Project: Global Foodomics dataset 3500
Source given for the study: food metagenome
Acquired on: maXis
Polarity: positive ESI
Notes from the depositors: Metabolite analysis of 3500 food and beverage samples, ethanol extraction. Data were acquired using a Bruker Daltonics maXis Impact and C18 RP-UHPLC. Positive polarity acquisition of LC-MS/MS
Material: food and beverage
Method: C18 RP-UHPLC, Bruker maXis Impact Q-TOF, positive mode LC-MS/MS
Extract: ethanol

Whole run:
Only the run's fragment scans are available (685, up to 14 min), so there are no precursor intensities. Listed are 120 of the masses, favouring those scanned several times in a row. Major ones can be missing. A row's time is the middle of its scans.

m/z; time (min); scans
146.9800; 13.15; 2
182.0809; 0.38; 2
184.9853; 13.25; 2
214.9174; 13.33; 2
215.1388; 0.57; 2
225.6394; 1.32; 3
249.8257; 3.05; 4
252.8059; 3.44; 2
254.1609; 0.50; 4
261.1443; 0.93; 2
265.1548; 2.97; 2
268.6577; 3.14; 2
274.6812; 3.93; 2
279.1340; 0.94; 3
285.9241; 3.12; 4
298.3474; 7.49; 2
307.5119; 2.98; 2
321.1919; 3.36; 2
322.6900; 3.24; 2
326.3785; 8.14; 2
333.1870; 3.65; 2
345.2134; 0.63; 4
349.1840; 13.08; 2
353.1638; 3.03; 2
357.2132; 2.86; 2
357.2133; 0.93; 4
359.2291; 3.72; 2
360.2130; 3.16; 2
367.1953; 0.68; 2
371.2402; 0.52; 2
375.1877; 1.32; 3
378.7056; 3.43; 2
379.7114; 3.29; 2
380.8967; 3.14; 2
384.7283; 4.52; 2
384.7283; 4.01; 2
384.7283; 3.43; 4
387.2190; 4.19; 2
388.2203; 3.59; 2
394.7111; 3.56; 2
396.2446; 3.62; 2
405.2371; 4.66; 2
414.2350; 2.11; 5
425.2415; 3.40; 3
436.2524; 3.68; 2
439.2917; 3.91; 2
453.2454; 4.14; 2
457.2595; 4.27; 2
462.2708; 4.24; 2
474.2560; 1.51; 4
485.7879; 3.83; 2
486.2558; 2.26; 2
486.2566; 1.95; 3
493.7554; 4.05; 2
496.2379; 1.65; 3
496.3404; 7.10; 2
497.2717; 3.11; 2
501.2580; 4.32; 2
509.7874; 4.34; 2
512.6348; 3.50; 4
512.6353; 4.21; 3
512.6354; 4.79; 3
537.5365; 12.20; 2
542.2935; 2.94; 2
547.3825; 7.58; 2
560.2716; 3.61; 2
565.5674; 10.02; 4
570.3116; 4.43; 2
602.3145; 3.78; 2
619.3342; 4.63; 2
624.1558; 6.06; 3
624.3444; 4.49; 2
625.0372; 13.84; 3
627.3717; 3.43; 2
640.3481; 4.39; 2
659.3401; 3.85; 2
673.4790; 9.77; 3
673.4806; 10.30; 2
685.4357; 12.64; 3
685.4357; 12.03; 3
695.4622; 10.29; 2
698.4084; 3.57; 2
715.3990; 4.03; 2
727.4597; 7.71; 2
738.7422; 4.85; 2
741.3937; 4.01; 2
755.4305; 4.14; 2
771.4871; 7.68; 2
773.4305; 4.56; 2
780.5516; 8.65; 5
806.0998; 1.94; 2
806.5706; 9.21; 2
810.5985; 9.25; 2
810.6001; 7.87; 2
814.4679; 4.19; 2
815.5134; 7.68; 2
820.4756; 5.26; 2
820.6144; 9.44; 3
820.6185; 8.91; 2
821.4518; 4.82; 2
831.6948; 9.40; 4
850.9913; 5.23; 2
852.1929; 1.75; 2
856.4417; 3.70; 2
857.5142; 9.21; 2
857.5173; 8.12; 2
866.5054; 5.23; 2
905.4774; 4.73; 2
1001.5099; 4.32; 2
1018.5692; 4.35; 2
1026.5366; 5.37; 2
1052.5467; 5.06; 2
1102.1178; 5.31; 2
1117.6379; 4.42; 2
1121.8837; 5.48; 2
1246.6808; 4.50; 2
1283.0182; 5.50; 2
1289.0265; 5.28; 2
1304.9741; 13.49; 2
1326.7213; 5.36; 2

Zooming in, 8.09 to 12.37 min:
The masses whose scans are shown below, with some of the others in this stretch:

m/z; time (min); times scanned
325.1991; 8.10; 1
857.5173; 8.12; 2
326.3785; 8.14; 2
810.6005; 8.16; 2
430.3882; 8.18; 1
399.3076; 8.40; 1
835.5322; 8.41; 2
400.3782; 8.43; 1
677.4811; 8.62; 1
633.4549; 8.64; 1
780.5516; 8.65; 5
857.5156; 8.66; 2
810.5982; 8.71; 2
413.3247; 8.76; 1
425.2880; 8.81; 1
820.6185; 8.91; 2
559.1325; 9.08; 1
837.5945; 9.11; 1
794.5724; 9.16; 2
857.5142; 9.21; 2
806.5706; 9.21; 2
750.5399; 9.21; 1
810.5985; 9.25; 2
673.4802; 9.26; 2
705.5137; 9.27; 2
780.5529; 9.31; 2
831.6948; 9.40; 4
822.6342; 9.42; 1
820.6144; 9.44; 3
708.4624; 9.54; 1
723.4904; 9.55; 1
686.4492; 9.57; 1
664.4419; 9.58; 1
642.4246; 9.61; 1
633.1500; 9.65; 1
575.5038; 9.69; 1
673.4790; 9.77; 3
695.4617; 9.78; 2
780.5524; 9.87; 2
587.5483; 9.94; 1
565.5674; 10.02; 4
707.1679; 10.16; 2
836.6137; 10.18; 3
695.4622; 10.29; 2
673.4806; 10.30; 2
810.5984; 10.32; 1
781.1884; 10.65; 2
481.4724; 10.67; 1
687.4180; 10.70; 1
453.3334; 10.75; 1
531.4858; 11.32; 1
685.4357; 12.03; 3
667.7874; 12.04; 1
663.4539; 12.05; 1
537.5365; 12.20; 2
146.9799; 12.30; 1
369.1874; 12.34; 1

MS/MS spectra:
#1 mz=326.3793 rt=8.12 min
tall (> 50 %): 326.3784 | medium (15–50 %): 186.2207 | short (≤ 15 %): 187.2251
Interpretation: Didecyl-dimethylammonium, CCCCCCCCCC[N+](C)(C)CCCCCCCCCC or a close isomer (C22H48N, [M]+).
Assigned peaks: 326.3784 C22H48N+ precursor; 186.2207 C12H28N+

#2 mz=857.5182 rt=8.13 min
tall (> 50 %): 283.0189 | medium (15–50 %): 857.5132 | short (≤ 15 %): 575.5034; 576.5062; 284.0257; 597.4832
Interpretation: Ion C43H79NaO13P+, likely [M+Na]+ of C43H79O13P; structure open. Likely class: Glycerophospholipids.
Assigned peaks: 857.5132 C43H79NaO13P+ precursor; 575.5034 C37H67O4+; 283.0189 C6H13NaO9P+

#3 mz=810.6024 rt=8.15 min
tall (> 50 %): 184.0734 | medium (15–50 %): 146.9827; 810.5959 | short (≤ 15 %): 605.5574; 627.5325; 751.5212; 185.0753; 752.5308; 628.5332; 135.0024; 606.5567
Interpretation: Ion formula C44H86NNaO8P+; adduct and structure open. Likely class: Glycerophospholipids.
Assigned peaks: 810.5959 C44H86NNaO8P+ precursor; 751.5212 C41H77NaO8P+ loss of C3H9N

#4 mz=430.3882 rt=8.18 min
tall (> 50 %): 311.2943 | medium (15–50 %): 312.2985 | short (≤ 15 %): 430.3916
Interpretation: Ion formula probably C25H52NO4+.
Assigned peaks: 430.3916 C25H52NO4+ precursor; 311.2943 C20H39O2+

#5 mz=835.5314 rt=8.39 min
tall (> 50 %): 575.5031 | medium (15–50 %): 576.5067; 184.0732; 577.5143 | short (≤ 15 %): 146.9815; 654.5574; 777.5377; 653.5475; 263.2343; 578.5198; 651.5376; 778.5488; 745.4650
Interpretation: Tentatively the lipid PI 34:2 (C43H79O13P, [M+H]+).
Assigned peaks: 745.4650 C39H70O11P+ loss of C4H10O2; 651.5376 C36H75O9+; 575.5031 C37H67O4+

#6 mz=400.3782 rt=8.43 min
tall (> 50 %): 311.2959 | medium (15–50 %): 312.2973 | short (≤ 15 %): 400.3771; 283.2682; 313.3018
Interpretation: Ion formula probably C24H50NO3+. A better scan would help confirm this.

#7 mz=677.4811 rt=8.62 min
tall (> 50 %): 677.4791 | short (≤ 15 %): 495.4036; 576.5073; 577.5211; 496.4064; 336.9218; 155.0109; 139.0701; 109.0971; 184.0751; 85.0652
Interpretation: Ion formula probably C34H70NaO11+. Another ion of the same compound would help confirm this.

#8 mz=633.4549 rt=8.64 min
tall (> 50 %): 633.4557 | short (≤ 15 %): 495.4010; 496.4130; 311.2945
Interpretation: Ion formula probably C32H66NaO10+. Another ion of the same compound would help confirm this.
Assigned peaks: 633.4557 C32H66NaO10+ precursor; 495.4010 C28H56NaO5+; 311.2945 C20H39O2+

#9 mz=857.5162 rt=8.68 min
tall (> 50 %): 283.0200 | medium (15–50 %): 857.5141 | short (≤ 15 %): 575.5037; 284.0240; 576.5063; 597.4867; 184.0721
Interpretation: Ion C43H79NaO13P+, likely [M+Na]+ of C43H79O13P; structure open.
Assigned peaks: 857.5141 C43H79NaO13P+ precursor; 575.5037 C37H67O4+

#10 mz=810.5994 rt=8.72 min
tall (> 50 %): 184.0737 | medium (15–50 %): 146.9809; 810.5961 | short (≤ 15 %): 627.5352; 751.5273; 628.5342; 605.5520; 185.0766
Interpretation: Ion formula C44H86NNaO8P+; adduct and structure open. Likely class: Glycerophospholipids.
Assigned peaks: 810.5961 C44H86NNaO8P+ precursor; 627.5352 C41H71O4+; 146.9809 C2H5NaO4P+

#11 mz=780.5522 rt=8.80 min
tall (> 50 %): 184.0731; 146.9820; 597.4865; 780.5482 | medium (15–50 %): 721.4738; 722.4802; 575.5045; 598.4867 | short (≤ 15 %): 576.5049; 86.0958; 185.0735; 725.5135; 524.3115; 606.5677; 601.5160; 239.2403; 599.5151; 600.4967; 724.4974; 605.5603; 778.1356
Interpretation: Ion formula probably C42H80NNaO8P+.
Assigned peaks: 780.5482 C42H80NNaO8P+ precursor; 721.4738 C39H71NaO8P+ loss of C3H9N; 524.3115 C26H48NNaO6P+; 146.9820 C2H5NaO4P+; 86.0958 C5H12N+

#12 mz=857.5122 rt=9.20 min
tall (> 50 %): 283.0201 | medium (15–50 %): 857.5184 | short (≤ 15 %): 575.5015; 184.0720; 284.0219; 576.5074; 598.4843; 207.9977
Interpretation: Ion C43H79NaO13P+, likely [M+Na]+ of C43H79O13P; structure open. Likely class: Glycerophospholipids.

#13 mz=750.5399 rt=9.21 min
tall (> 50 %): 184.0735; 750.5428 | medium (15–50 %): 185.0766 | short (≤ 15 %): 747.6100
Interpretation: Ion formula probably C43H77NO7P+.
Assigned peaks: 750.5428 C43H77NO7P+ precursor; 184.0735 C5H15NO4P+

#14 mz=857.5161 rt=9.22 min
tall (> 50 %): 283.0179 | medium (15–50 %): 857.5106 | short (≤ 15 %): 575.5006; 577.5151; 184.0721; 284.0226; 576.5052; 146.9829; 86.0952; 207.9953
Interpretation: Ion C43H79NaO13P+, likely [M+Na]+ of C43H79O13P; structure open. Likely class: Glycerophospholipids.
Assigned peaks: 857.5106 C43H79NaO13P+ precursor; 577.5151 C35H70NaO4+; 283.0179 C6H13NaO9P+; 146.9829 C4H4O4P+

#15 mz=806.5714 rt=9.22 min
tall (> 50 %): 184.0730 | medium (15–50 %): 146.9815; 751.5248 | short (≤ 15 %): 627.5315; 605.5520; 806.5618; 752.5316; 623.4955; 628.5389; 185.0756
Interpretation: Ion C46H81NO8P+, likely [M+H]+ of C46H80NO8P; structure open. Likely class: Glycerophospholipids.
Assigned peaks: 806.5618 C46H81NO8P+ precursor; 751.5248 C43H76O8P+ loss of C3H5N; 627.5315 C41H71O4+; 184.0730 C5H15NO4P+

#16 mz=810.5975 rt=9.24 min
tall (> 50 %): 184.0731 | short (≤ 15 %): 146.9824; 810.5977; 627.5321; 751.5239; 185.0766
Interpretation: Ion formula C44H86NNaO8P+; adduct and structure open. Likely class: Glycerophospholipids.
Assigned peaks: 751.5239 C41H77NaO8P+ loss of C3H9N; 146.9824 C2H5NaO4P+

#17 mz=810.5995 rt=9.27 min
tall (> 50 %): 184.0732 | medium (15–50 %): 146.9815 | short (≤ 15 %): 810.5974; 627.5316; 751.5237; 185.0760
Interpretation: Ion formula C44H86NNaO8P+; adduct and structure open. Likely class: Glycerophospholipids.
Assigned peaks: 810.5974 C44H86NNaO8P+ precursor; 751.5237 C41H77NaO8P+ loss of C3H9N; 146.9815 C2H5NaO4P+

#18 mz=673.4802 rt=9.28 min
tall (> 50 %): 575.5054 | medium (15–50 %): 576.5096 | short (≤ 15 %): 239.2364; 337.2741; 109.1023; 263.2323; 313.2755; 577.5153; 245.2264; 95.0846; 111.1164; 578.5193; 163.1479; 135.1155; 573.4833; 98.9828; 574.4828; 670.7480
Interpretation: Ion formula C37H70O8P+; adduct and structure open. A better scan would help confirm this.

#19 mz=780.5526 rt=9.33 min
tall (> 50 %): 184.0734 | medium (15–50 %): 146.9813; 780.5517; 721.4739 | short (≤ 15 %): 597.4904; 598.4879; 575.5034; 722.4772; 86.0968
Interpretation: Ion formula probably C42H80NNaO8P+. Likely class: Glycerophospholipids.
Assigned peaks: 780.5517 C42H80NNaO8P+ precursor; 721.4739 C39H71NaO8P+ loss of C3H9N; 575.5034 C37H67O4+; 146.9813 C2H5NaO4P+; 86.0968 C5H12N+

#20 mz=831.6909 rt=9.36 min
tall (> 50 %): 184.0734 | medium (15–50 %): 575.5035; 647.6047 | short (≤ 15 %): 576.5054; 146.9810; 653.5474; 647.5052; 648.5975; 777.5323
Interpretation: Tentatively the lipid SM 42:1;O3 (C47H95N2O7P, [M+H]+). A better scan would help confirm this.
Assigned peaks: 647.6047 C41H79N2O3+; 184.0734 C5H15NO4P+

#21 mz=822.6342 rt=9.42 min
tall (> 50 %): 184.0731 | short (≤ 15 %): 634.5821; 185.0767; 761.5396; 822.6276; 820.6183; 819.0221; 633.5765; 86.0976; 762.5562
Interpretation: Ion C48H89NO7P+, likely [M+H]+ of C48H88NO7P; structure open. A better scan would help confirm this.
Assigned peaks: 822.6276 C48H89NO7P+ precursor; 184.0731 C5H15NO4P+

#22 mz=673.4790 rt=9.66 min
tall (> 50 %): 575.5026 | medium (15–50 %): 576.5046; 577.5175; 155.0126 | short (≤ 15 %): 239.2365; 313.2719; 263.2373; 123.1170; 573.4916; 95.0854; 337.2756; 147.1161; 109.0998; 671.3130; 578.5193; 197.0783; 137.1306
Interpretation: Ion C37H70O8P+, likely [M+H]+ of C37H69O8P; structure open.
Assigned peaks: 577.5175 C37H69O4+ loss of HO4P; 575.5026 C37H67O4+ loss of H3PO4; 313.2719 C19H37O3+; 263.2373 C18H31O+; 239.2365 C16H31O+; 147.1161 C11H15+; 123.1170 C9H15+; 95.0854 C7H11+

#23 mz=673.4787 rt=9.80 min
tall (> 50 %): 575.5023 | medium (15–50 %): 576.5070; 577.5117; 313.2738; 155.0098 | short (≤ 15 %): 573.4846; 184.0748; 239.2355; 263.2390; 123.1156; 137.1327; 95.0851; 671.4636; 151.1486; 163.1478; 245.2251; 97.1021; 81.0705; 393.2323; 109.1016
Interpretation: Ion C37H70O8P+, likely [M+H]+ of C37H69O8P; structure open.
Assigned peaks: 575.5023 C37H67O4+ loss of H3PO4; 573.4846 C37H65O4+; 313.2738 C19H37O3+; 245.2251 C18H29+; 239.2355 C16H31O+; 163.1478 C12H19+; 155.0098 C3H8O5P+; 151.1486 C11H19+; 137.1327 C10H17+; 123.1156 C9H15+; 109.1016 C8H13+; 95.0851 C7H11+; 81.0705 C6H9+

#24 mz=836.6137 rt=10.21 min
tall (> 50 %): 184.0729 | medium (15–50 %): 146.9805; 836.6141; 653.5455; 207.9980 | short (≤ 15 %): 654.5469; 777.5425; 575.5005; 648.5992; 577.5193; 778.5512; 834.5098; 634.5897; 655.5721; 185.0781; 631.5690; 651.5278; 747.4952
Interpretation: Ion formula C46H88NNaO8P+; adduct and structure open. Likely class: Glycerophospholipids. Another ion of the same compound would help confirm this.
Assigned peaks: 836.6141 C46H88NNaO8P+ precursor; 577.5193 C37H69O4+; 207.9980 C3H8NNaO6P+

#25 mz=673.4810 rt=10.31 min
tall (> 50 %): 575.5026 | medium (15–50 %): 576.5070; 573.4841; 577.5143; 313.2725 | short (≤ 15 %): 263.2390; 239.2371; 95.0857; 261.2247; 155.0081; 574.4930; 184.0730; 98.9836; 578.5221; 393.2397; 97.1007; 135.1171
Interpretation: Ion C37H70O8P+, likely [M+H]+ of C37H69O8P; structure open.
Assigned peaks: 575.5026 C37H67O4+ loss of H3PO4; 393.2397 C19H38O6P+; 313.2725 C19H37O3+; 239.2371 C16H31O+; 135.1171 C10H15+; 98.9836 H4O4P+; 97.1007 C7H13+; 95.0857 C7H11+

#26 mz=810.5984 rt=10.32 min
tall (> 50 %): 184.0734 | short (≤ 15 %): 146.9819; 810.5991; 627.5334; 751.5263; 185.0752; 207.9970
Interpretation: Ion formula C44H86NNaO8P+; adduct and structure open. Likely class: Glycerophospholipids.
Assigned peaks: 810.5991 C44H86NNaO8P+ precursor; 751.5263 C41H77NaO8P+ loss of C3H9N; 207.9970 C3H8NNaO6P+; 146.9819 C2H5NaO4P+

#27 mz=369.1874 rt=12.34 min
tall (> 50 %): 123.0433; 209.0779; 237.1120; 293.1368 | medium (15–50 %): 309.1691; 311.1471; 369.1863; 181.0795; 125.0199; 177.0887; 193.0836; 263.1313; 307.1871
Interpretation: Ion formula probably C17H30NaO7+. Another ion of the same compound would help confirm this.
Assigned peaks: 369.1863 C17H30NaO7+ precursor; 309.1691 C17H25O5+; 307.1871 C16H28NaO4+ loss of CH2O3; 209.0779 C9H14NaO4+; 193.0836 C9H14NaO3+; 177.0887 C9H14NaO2+; 125.0199 C4H6NaO3+; 123.0433 C7H7O2+

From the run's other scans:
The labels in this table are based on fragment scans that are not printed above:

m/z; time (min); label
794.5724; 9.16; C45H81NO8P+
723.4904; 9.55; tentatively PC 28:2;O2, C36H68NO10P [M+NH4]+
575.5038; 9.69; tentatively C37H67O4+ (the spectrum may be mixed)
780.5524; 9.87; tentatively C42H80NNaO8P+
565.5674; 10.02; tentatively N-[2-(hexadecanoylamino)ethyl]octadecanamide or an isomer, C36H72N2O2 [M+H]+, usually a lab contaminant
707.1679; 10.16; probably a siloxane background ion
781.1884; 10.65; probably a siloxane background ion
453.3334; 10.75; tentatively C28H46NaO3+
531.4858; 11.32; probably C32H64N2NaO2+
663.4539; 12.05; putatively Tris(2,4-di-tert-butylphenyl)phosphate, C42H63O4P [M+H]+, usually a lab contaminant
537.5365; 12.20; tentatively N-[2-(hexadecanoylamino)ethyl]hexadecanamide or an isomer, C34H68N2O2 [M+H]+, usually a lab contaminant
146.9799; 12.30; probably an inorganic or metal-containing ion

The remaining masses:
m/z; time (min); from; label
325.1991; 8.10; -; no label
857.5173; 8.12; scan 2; probably C43H79O13P [M+Na]+
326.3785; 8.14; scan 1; Didecyl-dimethylammonium or an isomer, C22H48N [M]+, usually a lab contaminant
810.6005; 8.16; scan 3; C44H86NNaO8P+
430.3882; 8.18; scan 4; tentatively C25H52NO4+
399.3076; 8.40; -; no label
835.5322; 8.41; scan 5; tentatively PI 34:2, C43H79O13P [M+H]+
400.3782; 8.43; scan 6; tentatively C24H50NO3+
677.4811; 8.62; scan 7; tentatively C34H70NaO11+
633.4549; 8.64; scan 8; tentatively C32H66NaO10+
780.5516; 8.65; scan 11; tentatively C42H80NNaO8P+
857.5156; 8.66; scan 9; probably C43H79O13P [M+Na]+
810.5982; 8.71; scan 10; C44H86NNaO8P+
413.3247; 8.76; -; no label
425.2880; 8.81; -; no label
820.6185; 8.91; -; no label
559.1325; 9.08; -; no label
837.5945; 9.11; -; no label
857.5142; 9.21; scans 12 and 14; probably C43H79O13P [M+Na]+
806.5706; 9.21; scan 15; probably C46H80NO8P [M+H]+
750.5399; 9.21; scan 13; tentatively C43H77NO7P+
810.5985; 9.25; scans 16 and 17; C44H86NNaO8P+
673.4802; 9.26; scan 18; probably C37H70O8P+
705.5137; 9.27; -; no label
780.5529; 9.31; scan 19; tentatively C42H80NNaO8P+
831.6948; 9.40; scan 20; tentatively SM 42:1;O3, C47H95N2O7P [M+H]+
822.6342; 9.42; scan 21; probably C48H88NO7P [M+H]+
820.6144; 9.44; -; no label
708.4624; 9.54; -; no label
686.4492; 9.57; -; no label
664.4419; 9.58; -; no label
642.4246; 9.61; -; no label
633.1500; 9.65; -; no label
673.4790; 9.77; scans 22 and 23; probably C37H69O8P [M+H]+
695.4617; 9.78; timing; probably [M+Na]+ of the molecule that gives 673.4790 (C37H69O8P)
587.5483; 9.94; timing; probably [M+Na]+ of the molecule that gives 565.5674 (tentatively N-[2-(hexadecanoylamino)ethyl]octadecanamide or an isomer), usually a lab contaminant
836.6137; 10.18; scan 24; probably C46H88NNaO8P+
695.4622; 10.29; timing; probably [M+Na]+ of the molecule that gives 673.4806 (C37H69O8P)
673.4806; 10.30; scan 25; probably C37H69O8P [M+H]+
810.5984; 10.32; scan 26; C44H86NNaO8P+
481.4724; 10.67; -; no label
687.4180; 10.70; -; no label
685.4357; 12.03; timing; probably [M+Na]+ of the molecule that gives 663.4539 (putatively Tris(2,4-di-tert-butylphenyl)phosphate), usually a lab contaminant
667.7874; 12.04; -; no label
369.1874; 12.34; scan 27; tentatively C17H30NaO7+

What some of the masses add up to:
- At 9.77 min, 2 masses probably come from one molecule, C37H69O8P: 673.4790 [M+H]+ and 695.4617 [M+Na]+.
- At 10.02 min, 2 masses probably come from one molecule, tentatively N-[2-(hexadecanoylamino)ethyl]octadecanamide or an isomer (C36H72N2O2), usually a lab contaminant: 565.5674 [M+H]+ and 587.5483 [M+Na]+.
- At 10.30 min, 2 masses probably come from one molecule, C37H69O8P: 673.4806 [M+H]+ and 695.4622 [M+Na]+.
- At 12.05 min, 2 masses probably come from one molecule, putatively Tris(2,4-di-tert-butylphenyl)phosphate (C42H63O4P), usually a lab contaminant: 663.4539 [M+H]+ and 685.4357 [M+Na]+.